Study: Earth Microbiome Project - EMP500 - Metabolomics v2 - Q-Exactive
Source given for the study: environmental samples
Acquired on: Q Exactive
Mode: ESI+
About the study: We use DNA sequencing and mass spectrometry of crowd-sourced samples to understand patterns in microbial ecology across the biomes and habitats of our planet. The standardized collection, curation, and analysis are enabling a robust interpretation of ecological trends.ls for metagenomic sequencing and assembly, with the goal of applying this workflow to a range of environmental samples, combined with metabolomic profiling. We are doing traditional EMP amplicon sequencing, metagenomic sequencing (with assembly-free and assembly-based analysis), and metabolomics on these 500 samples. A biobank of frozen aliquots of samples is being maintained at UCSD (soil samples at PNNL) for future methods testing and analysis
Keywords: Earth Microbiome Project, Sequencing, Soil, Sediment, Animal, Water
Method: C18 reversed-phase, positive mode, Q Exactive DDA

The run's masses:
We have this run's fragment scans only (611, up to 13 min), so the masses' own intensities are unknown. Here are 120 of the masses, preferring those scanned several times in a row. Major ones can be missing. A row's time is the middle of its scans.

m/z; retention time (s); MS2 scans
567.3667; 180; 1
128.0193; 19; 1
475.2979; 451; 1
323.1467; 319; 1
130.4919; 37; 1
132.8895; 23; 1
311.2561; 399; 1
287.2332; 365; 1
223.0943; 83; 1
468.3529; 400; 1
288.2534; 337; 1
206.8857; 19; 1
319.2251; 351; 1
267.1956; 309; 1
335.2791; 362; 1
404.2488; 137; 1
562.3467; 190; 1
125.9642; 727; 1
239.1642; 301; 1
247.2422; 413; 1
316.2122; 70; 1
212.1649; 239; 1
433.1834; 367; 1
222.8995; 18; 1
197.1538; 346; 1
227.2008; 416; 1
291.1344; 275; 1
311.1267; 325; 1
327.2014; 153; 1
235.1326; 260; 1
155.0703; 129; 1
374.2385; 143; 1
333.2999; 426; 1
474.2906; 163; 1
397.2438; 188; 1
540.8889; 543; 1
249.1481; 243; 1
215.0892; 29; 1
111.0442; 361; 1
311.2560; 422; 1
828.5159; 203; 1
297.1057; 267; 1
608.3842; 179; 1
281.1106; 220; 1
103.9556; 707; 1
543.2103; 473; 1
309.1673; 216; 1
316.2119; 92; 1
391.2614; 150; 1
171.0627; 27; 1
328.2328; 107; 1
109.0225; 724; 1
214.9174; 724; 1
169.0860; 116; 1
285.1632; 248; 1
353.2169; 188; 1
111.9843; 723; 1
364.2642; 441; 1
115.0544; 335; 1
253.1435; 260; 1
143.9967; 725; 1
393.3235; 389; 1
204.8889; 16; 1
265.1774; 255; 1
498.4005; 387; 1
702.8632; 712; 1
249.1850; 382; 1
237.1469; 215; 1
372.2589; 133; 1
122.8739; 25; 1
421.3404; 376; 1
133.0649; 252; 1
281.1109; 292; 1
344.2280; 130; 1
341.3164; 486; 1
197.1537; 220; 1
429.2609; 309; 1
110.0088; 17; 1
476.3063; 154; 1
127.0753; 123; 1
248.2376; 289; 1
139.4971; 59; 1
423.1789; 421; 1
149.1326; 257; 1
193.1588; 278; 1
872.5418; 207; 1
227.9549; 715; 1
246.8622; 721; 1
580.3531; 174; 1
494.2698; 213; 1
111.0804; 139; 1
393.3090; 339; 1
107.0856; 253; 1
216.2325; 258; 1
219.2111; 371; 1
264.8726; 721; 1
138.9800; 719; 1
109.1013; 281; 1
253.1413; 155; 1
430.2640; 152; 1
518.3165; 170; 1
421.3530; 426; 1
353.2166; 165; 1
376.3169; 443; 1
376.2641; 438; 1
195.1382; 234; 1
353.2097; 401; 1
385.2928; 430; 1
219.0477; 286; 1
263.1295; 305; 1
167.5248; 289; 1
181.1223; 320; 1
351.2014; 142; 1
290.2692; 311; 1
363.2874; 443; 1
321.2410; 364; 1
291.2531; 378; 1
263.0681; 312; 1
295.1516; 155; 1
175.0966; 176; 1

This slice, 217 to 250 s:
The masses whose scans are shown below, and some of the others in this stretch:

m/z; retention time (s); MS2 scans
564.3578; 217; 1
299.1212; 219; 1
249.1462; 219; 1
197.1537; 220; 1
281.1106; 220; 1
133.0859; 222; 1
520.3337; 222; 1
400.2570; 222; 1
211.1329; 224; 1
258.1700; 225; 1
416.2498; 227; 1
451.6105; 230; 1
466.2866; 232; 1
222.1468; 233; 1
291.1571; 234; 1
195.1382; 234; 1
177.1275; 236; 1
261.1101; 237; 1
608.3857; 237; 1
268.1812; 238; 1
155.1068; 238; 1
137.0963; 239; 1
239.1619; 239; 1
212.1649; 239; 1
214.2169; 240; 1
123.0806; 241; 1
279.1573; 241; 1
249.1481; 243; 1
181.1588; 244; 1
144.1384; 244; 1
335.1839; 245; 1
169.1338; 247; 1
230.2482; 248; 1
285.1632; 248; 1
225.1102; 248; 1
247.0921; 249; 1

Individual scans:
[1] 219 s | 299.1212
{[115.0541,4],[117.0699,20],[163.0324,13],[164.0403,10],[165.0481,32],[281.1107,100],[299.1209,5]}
[M+H]+ of C17H18N2OS; best candidate, uncertain: Cc1ccc2nc(SCC(C)(O)c3ccccc3)[nH]c2c1. Class: Benzimidazoles.
Fragment ions: 299.1209: C17H19N2OS+ (precursor); 281.1107: C17H17N2S+ (loss of H2O); 165.0481: C8H9N2S+; 164.0403: C8H8N2S+•; 163.0324: C8H7N2S+; 117.0699: C9H9+; 115.0541: C9H7+
Structure candidates for C17H18N2OS [M+H]+, most likely first: Cc1ccc2nc(SCC(C)(O)c3ccccc3)[nH]c2c1, p=0.62; none of these, p=0.38

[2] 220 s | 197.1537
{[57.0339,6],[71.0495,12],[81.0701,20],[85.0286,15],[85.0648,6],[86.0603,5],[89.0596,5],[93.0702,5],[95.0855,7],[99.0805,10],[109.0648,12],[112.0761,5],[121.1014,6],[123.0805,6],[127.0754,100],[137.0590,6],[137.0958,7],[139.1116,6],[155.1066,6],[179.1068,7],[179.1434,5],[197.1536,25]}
The ion is C12H21O2+.
Fragment ions: 197.1536: C12H21O2+ (precursor); 179.1434: C12H19O+ (loss of H2O); 155.1066: C9H15O2+ (loss of C3H6); 139.1116: C9H15O+ (loss of C3H6O); 137.0958: C9H13O+ (loss of C3H8O); 127.0754: C7H11O2+ (loss of C5H10); 123.0805: C8H11O+ (loss of C4H10O); 121.1014: C9H13+ (loss of C3H8O2); 109.0648: C7H9O+ (loss of C5H12O); 99.0805: C6H11O+ (loss of C6H10O); 95.0855: C7H11+; 93.0702: C7H9+; 85.0648: C5H9O+; 85.0286: C4H5O2+; 81.0701: C6H9+; 71.0495: C4H7O+; 57.0339: C3H5O+

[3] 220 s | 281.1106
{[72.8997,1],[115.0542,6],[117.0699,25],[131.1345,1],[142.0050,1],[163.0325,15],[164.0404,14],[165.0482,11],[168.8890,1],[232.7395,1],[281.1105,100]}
Appears at about the same time as scan 1, and together they fit one molecule, C17H18N2OS, as [M+H]+ there and [M+H-H2O]+ here. The ion is then C17H17N2S+.
Fragment ions: 281.1105: C17H17N2S+ (precursor); 165.0482: C8H9N2S+; 164.0404: C8H8N2S+•; 163.0325: C8H7N2S+; 117.0699: C9H9+; 115.0542: C9H7+

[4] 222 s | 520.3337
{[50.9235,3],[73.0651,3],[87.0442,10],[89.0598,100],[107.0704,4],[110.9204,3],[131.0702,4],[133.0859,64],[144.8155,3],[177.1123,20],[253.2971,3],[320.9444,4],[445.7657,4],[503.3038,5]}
Level 2: undecaethylene glycol | C22H46O12 | [M+NH4]+ | OCCOCCOCCOCCOCCOCCOCCOCCOCCOCCOCCO.
Fragment ions: 177.1123: C8H17O4+ (piece *CCOCCOCCOCCO); 133.0859: C6H13O3+ (piece *CCOCCOCCO); 131.0702: C6H11O3+; 89.0598: C4H9O2+ (piece *CCOCCO); 87.0442: C4H7O2+; 73.0651: C4H9O+

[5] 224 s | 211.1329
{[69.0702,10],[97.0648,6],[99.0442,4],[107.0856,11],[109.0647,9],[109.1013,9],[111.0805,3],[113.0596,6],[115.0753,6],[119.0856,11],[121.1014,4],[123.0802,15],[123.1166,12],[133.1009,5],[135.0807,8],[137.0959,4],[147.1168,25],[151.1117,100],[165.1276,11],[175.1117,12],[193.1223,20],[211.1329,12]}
C12H19O3+; most likely C12H18O3 as [M+H]+. No structure assigned.
Fragment ions: 211.1329: C12H19O3+ (precursor); 193.1223: C12H17O2+ (loss of H2O); 175.1117: C12H15O+ (loss of 2 H2O); 165.1276: C11H17O+ (loss of CH2O2); 151.1117: C10H15O+ (loss of C2H4O2); 147.1168: C11H15+ (loss of CH2O2 + H2O); 135.0807: C9H11O+ (loss of C3H8O2); 133.1009: C10H13+ (loss of C2H6O3); 123.1166: C9H15+ (loss of C3H4O3); 123.0802: C8H11O+ (loss of C4H8O2); 119.0856: C9H11+ (loss of C3H8O3); 115.0753: C6H11O2+ (loss of C6H8O); 113.0596: C6H9O2+ (loss of C6H10O); 109.1013: C8H13+; 109.0647: C7H9O+; 107.0856: C8H11+; 99.0442: C5H7O2+; 97.0648: C6H9O+; 69.0702: C5H9+

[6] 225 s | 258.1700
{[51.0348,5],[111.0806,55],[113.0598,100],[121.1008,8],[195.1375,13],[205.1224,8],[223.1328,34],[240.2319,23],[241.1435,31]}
The ion is C13H24NO4+. Class: Lactones.
Fragment ions: 241.1435: C13H21O4+ (loss of NH3); 223.1328: C13H19O3+ (loss of H2O + NH3); 205.1224: C13H17O2+ (loss of 2 H2O + NH3); 195.1375: C12H19O2+ (loss of CH5NO2); 121.1008: C9H13+; 113.0598: C6H9O2+; 111.0806: C7H11O+

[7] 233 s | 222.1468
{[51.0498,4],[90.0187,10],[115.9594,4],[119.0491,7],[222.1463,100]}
The ion is C11H21NNaO2+. Another ion of the same compound would help confirm this.

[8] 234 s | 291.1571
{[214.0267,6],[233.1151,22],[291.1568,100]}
Tentative composition C15H24NaO4+. Another ion of the same compound would help confirm this.
Fragment ions: 291.1568: C15H24NaO4+ (precursor); 233.1151: C12H18NaO3+ (loss of C3H6O)

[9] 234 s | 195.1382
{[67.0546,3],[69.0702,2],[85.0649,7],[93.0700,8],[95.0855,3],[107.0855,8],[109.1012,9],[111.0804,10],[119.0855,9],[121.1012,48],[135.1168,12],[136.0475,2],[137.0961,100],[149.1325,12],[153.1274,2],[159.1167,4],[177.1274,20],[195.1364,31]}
The ion is C12H19O2+.
Fragment ions: 195.1364: C12H19O2+ (precursor); 177.1274: C12H17O+ (loss of H2O); 159.1167: C12H15+ (loss of 2 H2O); 149.1325: C11H17+ (loss of CH2O2); 137.0961: C9H13O+ (loss of C3H6O); 135.1168: C10H15+ (loss of C2H4O2); 121.1012: C9H13+ (loss of C3H6O2); 119.0855: C9H11+ (loss of C3H8O2); 111.0804: C7H11O+ (loss of C5H8O); 109.1012: C8H13+ (loss of C4H6O2); 107.0855: C8H11+ (loss of C4H8O2); 93.0700: C7H9+; 85.0649: C5H9O+

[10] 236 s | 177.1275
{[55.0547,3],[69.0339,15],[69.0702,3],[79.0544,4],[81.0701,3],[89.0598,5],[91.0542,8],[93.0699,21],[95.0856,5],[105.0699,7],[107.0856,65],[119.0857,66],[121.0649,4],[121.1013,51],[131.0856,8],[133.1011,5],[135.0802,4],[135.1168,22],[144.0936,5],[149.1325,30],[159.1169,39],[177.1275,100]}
The ion is C12H17O+.
Fragment ions: 177.1275: C12H17O+ (precursor); 159.1169: C12H15+ (loss of H2O); 149.1325: C11H17+ (loss of CO); 135.1168: C10H15+ (loss of C2H2O); 135.0802: C9H11O+ (loss of C3H6); 133.1011: C10H13+ (loss of C2H4O); 131.0856: C10H11+ (loss of C2H6O); 121.1013: C9H13+ (loss of C3H4O); 121.0649: C8H9O+ (loss of C4H8); 119.0857: C9H11+ (loss of C3H6O); 107.0856: C8H11+ (loss of C4H6O); 105.0699: C8H9+ (loss of C4H8O); 95.0856: C7H11+ (loss of C5H6O); 93.0699: C7H9+ (loss of C5H8O); 91.0542: C7H7+ (loss of C5H10O); 81.0701: C6H9+ (loss of C6H8O); 79.0544: C6H7+ (loss of C6H10O); 69.0702: C5H9+; 69.0339: C4H5O+

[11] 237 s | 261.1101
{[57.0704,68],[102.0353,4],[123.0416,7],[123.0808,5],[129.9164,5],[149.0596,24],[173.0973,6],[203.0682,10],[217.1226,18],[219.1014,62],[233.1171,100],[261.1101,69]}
Tentative composition C13H18NaO4+. Another ion of the same compound would help confirm this.
Fragment ions: 261.1101: C13H18NaO4+ (precursor); 219.1014: C13H15O3+; 203.0682: C10H12NaO3+ (loss of C3H6O); 149.0596: C9H9O2+; 123.0808: C8H11O+; 123.0416: C5H8NaO2+; 57.0704: C4H9+

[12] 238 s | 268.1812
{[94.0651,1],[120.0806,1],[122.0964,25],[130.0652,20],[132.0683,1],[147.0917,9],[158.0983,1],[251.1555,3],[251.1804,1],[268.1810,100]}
C17H22N3+; most likely C17H21N3 as [M+H]+. No structure assigned.
Fragment ions: 268.1810: C17H22N3+ (precursor); 147.0917: C9H11N2+; 130.0652: C9H8N+; 122.0964: C8H12N+; 120.0806: C8H10N+; 94.0651: C6H8N+

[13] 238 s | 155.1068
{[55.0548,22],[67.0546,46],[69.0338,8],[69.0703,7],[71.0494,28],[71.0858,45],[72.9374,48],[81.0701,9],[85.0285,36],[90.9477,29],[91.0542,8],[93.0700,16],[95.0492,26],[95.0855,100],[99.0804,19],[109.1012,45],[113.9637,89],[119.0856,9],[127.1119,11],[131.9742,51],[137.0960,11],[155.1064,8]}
The ion is C9H15O2+.
Fragment ions: 155.1064: C9H15O2+ (precursor); 137.0960: C9H13O+ (loss of H2O); 127.1119: C8H15O+ (loss of CO); 119.0856: C9H11+ (loss of 2 H2O); 109.1012: C8H13+ (loss of CH2O2); 99.0804: C6H11O+ (loss of C3H4O); 95.0855: C7H11+ (loss of C2H4O2); 95.0492: C6H7O+ (loss of C3H8O); 93.0700: C7H9+ (loss of C2H6O2); 91.0542: C7H7+; 85.0285: C4H5O2+ (loss of C5H10); 81.0701: C6H9+ (loss of C3H6O2); 71.0858: C5H11+ (loss of C4H4O2); 71.0494: C4H7O+ (loss of C5H8O); 69.0703: C5H9+ (loss of C4H6O2); 69.0338: C4H5O+ (loss of C5H10O); 67.0546: C5H7+ (loss of C4H8O2); 55.0548: C4H7+

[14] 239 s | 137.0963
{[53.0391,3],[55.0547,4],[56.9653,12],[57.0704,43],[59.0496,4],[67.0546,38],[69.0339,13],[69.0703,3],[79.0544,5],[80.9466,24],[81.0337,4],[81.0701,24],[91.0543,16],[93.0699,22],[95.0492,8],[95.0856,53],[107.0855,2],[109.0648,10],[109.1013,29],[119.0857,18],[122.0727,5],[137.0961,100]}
The ion is C9H13O+.
Fragment ions: 137.0961: C9H13O+ (precursor); 119.0857: C9H11+ (loss of H2O); 109.1013: C8H13+ (loss of CO); 109.0648: C7H9O+ (loss of C2H4); 107.0855: C8H11+ (loss of CH2O); 95.0856: C7H11+ (loss of C2H2O); 95.0492: C6H7O+ (loss of C3H6); 93.0699: C7H9+ (loss of C2H4O); 91.0543: C7H7+ (loss of C2H6O); 81.0701: C6H9+ (loss of C3H4O); 81.0337: C5H5O+ (loss of C4H8); 79.0544: C6H7+ (loss of C3H6O); 69.0703: C5H9+ (loss of C4H4O); 69.0339: C4H5O+ (loss of C5H8); 67.0546: C5H7+ (loss of C4H6O); 59.0496: C3H7O+ (loss of C6H6); 57.0704: C4H9+ (loss of C5H4O); 55.0547: C4H7+ (loss of C5H6O); 53.0391: C4H5+ (loss of C5H8O)

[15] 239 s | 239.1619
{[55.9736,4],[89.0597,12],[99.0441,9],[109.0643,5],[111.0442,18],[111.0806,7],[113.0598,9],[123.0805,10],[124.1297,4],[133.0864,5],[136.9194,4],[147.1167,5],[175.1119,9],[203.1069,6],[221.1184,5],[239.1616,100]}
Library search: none. Candidate ion formulas, none certain: C12H24NaO3+ 0.09. Low-mass fragments fit 133.0864 C6H13O3+, 89.0597 C4H9O2+. Often a marker: 133.0864 (polyethylene glycol unit), 89.0597 (polyethylene glycol unit); isomers are possible.

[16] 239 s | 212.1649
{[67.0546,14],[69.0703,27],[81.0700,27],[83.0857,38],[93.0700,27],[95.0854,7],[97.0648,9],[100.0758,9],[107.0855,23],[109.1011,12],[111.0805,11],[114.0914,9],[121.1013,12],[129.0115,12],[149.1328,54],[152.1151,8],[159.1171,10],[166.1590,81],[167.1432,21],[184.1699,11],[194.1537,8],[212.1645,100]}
The ion is C12H22NO2+.
Fragment ions: 212.1645: C12H22NO2+ (precursor); 194.1537: C12H20NO+ (loss of H2O); 184.1699: C11H22NO+ (loss of CO); 167.1432: C11H19O+ (loss of CH3NO); 166.1590: C11H20N+ (loss of CH2O2); 159.1171: C12H15+ (loss of 2 H2O + NH3); 149.1328: C11H17+ (loss of CH5NO2); 121.1013: C9H13+ (loss of C3H9NO2); 114.0914: C6H12NO+ (loss of C6H10O); 111.0805: C7H11O+; 109.1011: C8H13+; 107.0855: C8H11+; 100.0758: C5H10NO+; 97.0648: C6H9O+; 95.0854: C7H11+; 93.0700: C7H9+; 83.0857: C6H11+; 81.0700: C6H9+; 69.0703: C5H9+; 67.0546: C5H7+
Structure candidates, most likely first: azacyclotridecane-2,13-dione, O=C1CCCCCCCCCCC(=O)N1 as [M+H]+, p=0.16; 12-amino-12-oxododecanoic acid, NC(=O)CCCCCCCCCCC(=O)O as [M+H-H2O]+ (in silico), p=0.09; none of these, p=0.75

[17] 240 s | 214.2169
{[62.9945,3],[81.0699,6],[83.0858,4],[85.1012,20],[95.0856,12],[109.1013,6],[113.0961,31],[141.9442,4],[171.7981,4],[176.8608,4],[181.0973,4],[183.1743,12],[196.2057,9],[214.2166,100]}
C13H28NO+; most likely C13H27NO as [M+H]+. No structure assigned.
Fragment ions: 214.2166: C13H28NO+ (precursor); 196.2057: C13H26N+ (loss of H2O); 183.1743: C12H23O+ (loss of CH5N); 113.0961: C7H13O+; 109.1013: C8H13+; 95.0856: C7H11+; 85.1012: C6H13+; 83.0858: C6H11+; 81.0699: C6H9+
Structure candidates for C13H27NO [M+H]+, most likely first: CCCCCCC(=O)CCCCCNC (in silico), p=0.11; none of these, p=0.89

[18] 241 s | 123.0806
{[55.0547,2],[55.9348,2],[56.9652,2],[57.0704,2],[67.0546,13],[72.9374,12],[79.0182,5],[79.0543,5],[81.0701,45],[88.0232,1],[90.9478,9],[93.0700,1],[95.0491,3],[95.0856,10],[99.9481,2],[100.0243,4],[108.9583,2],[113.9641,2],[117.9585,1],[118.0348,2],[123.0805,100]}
C8H11O+; most likely C8H10O as [M+H]+. No structure assigned.
Fragment ions: 123.0805: C8H11O+ (precursor); 95.0856: C7H11+ (loss of CO); 95.0491: C6H7O+ (loss of C2H4); 81.0701: C6H9+ (loss of C2H2O); 79.0543: C6H7+ (loss of C2H4O); 79.0182: C5H3O+ (loss of C3H8); 67.0546: C5H7+ (loss of C3H4O); 57.0704: C4H9+ (loss of C4H2O); 55.0547: C4H7+ (loss of C4H4O)
Structure candidates for C8H10O [M+H]+, most likely first: 4-Ethylphenol, CCc1ccc(O)cc1, p=0.13; 1-Phenylethanol, CC(O)c1ccccc1, p=0.07; 2-Ethylphenol, CCc1ccccc1O, p=0.04; 2-Methylbenzyl alcohol, Cc1ccccc1CO, p=0.03; none of these, p=0.73

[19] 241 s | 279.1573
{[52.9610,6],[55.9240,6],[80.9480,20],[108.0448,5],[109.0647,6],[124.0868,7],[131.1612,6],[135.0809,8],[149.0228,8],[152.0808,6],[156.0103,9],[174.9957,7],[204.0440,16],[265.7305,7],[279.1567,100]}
The ion is C14H24NaO4+. A better scan would help confirm this.

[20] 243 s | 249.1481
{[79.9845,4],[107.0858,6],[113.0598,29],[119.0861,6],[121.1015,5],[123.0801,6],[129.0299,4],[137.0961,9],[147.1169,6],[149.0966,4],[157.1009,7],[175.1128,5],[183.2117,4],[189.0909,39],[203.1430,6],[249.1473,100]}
C15H21O3+; most likely C15H20O3 as [M+H]+. No structure assigned.
Fragment ions: 249.1473: C15H21O3+ (precursor); 203.1430: C14H19O+ (loss of CH2O2); 189.0909: C12H13O2+ (loss of C3H8O); 157.1009: C12H13+ (loss of C3H8O3); 149.0966: C10H13O+; 147.1169: C11H15+; 137.0961: C9H13O+; 123.0801: C8H11O+; 121.1015: C9H13+; 119.0861: C9H11+; 113.0598: C6H9O2+; 107.0858: C8H11+
Structure candidates for C15H20O3 [M+H]+, most likely first: CC1CC2OC(=O)C(C)C2CC2(C)CC(=O)C=C12, p=0.08; Heydenoic acid A, CC(=CCCC1(C)C2CC1C(C)=CC2=O)C(=O)O, p=0.03; none of these, p=0.89

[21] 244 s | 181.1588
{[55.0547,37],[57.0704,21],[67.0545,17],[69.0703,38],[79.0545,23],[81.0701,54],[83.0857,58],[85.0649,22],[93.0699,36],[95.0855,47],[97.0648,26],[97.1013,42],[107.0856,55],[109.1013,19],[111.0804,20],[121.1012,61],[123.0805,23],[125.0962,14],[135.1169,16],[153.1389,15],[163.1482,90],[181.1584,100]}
The ion is C12H21O+.
Fragment ions: 181.1584: C12H21O+ (precursor); 163.1482: C12H19+ (loss of H2O); 135.1169: C10H15+ (loss of C2H6O); 125.0962: C8H13O+ (loss of C4H8); 123.0805: C8H11O+ (loss of C4H10); 121.1012: C9H13+ (loss of C3H8O); 111.0804: C7H11O+ (loss of C5H10); 109.1013: C8H13+ (loss of C4H8O); 107.0856: C8H11+ (loss of C4H10O); 97.1013: C7H13+ (loss of C5H8O); 97.0648: C6H9O+ (loss of C6H12); 95.0855: C7H11+ (loss of C5H10O); 93.0699: C7H9+ (loss of C5H12O); 85.0649: C5H9O+ (loss of C7H12); 83.0857: C6H11+ (loss of C6H10O); 81.0701: C6H9+; 79.0545: C6H7+; 69.0703: C5H9+; 67.0545: C5H7+; 57.0704: C4H9+; 55.0547: C4H7+

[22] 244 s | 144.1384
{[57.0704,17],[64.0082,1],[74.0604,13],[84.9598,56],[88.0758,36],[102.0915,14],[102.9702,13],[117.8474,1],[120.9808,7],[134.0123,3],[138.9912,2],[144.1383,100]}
C8H18NO+; most likely C8H17NO as [M+H]+. No structure assigned.
Fragment ions: 144.1383: C8H18NO+ (precursor); 102.0915: C5H12NO+ (loss of C3H6); 88.0758: C4H10NO+ (loss of C4H8); 74.0604: C3H8NO+ (loss of C5H10); 57.0704: C4H9+ (loss of C4H9NO)
Structure candidates for C8H17NO [M+H]+, most likely first: Octanamide, CCCCCCCC(N)=O, p=0.50; 4-ethylhexanamide, CCC(CC)CCC(N)=O, p=0.03; none of these, p=0.47

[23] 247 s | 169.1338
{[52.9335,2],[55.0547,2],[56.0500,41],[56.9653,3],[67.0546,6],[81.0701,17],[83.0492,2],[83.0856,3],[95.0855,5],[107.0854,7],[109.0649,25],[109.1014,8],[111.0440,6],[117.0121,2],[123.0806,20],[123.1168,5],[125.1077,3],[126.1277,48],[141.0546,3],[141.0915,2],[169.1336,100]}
C9H17N2O+; most likely C9H16N2O as [M+H]+. No structure assigned.
Fragment ions: 169.1336: C9H17N2O+ (precursor); 126.1277: C8H16N+ (loss of HNCO); 125.1077: C7H13N2+ (loss of C2H4O); 123.0806: C8H11O+ (loss of CH6N2); 109.1014: C8H13+ (loss of CH4N2O); 109.0649: C7H9O+ (loss of C2H8N2); 107.0854: C8H11+ (loss of CH6N2O); 95.0855: C7H11+ (loss of C2H6N2O); 83.0856: C6H11+ (loss of C3H6N2O); 83.0492: C5H7O+ (loss of C4H10N2); 81.0701: C6H9+ (loss of C3H8N2O); 67.0546: C5H7+; 56.0500: C3H6N+; 55.0547: C4H7+

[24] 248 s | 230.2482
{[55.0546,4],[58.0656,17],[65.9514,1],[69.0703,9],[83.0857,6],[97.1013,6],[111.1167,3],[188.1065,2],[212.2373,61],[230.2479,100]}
C14H32NO+; most likely C14H31NO as [M+H]+. No structure assigned.
Fragment ions: 230.2479: C14H32NO+ (precursor); 212.2373: C14H30N+ (loss of H2O); 111.1167: C8H15+; 97.1013: C7H13+; 83.0857: C6H11+; 69.0703: C5H9+; 58.0656: C3H8N+; 55.0546: C4H7+

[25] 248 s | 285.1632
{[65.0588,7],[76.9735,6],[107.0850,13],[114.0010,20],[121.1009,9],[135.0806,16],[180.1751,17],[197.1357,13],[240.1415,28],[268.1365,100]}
Tentative composition C14H25N2O2S+.
Fragment ions: 268.1365: C14H22NO2S+ (loss of NH3); 240.1415: C13H22NOS+ (loss of CH3NO); 197.1357: C12H21S+ (loss of C2H4N2O2); 180.1751: C12H22N+; 135.0806: C9H11O+; 121.1009: C9H13+; 114.0010: C4H4NOS+; 107.0850: C8H11+

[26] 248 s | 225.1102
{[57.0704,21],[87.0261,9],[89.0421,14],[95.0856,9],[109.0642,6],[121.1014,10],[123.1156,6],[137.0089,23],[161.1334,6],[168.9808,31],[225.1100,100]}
The ion is C10H18NaO4+. Another ion of the same compound would help confirm this.

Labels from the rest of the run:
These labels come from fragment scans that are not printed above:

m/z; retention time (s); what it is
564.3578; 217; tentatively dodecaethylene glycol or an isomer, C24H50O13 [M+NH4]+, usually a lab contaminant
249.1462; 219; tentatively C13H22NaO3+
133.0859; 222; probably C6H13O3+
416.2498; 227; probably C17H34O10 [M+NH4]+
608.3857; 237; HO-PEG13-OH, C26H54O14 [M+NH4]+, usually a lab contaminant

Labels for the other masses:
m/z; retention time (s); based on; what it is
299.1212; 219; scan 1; tentatively Cc1ccc2nc(SCC(C)(O)c3ccccc3)[nH]c2c1, C17H18N2OS [M+H]+
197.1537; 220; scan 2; C12H21O2+
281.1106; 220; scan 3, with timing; probably [M+H-H2O]+ of the molecule that gives 299.1212 (tentatively Cc1ccc2nc(SCC(C)(O)c3ccccc3)[nH]c2c1)
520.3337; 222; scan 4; putatively undecaethylene glycol, C22H46O12 [M+NH4]+, usually a lab contaminant
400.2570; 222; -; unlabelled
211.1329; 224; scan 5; probably C12H18O3 [M+H]+
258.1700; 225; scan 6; C13H24NO4+
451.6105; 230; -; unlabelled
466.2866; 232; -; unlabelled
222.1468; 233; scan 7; probably C11H21NNaO2+
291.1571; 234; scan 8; tentatively C15H24NaO4+
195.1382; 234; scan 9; C12H19O2+
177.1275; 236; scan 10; C12H17O+
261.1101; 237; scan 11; tentatively C13H18NaO4+
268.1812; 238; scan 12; probably C17H21N3 [M+H]+
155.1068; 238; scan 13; C9H15O2+
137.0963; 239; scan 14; C9H13O+
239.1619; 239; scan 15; unlabelled
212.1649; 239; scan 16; C12H22NO2+
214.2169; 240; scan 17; probably C13H27NO [M+H]+
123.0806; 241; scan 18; probably C8H10O [M+H]+
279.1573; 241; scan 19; probably C14H24NaO4+
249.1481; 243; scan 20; probably C15H20O3 [M+H]+
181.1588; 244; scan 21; C12H21O+
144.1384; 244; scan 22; probably C8H17NO [M+H]+
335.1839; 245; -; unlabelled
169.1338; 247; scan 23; probably C9H16N2O [M+H]+
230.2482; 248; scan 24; probably C14H31NO [M+H]+
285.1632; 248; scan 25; tentatively C14H25N2O2S+
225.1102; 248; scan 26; probably C10H18NaO4+
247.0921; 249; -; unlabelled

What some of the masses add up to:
- At 219 s, 2 masses probably come from one molecule, tentatively Cc1ccc2nc(SCC(C)(O)c3ccccc3)[nH]c2c1 (C17H18N2OS): 299.1212 [M+H]+ and 281.1106 [M+H-H2O]+.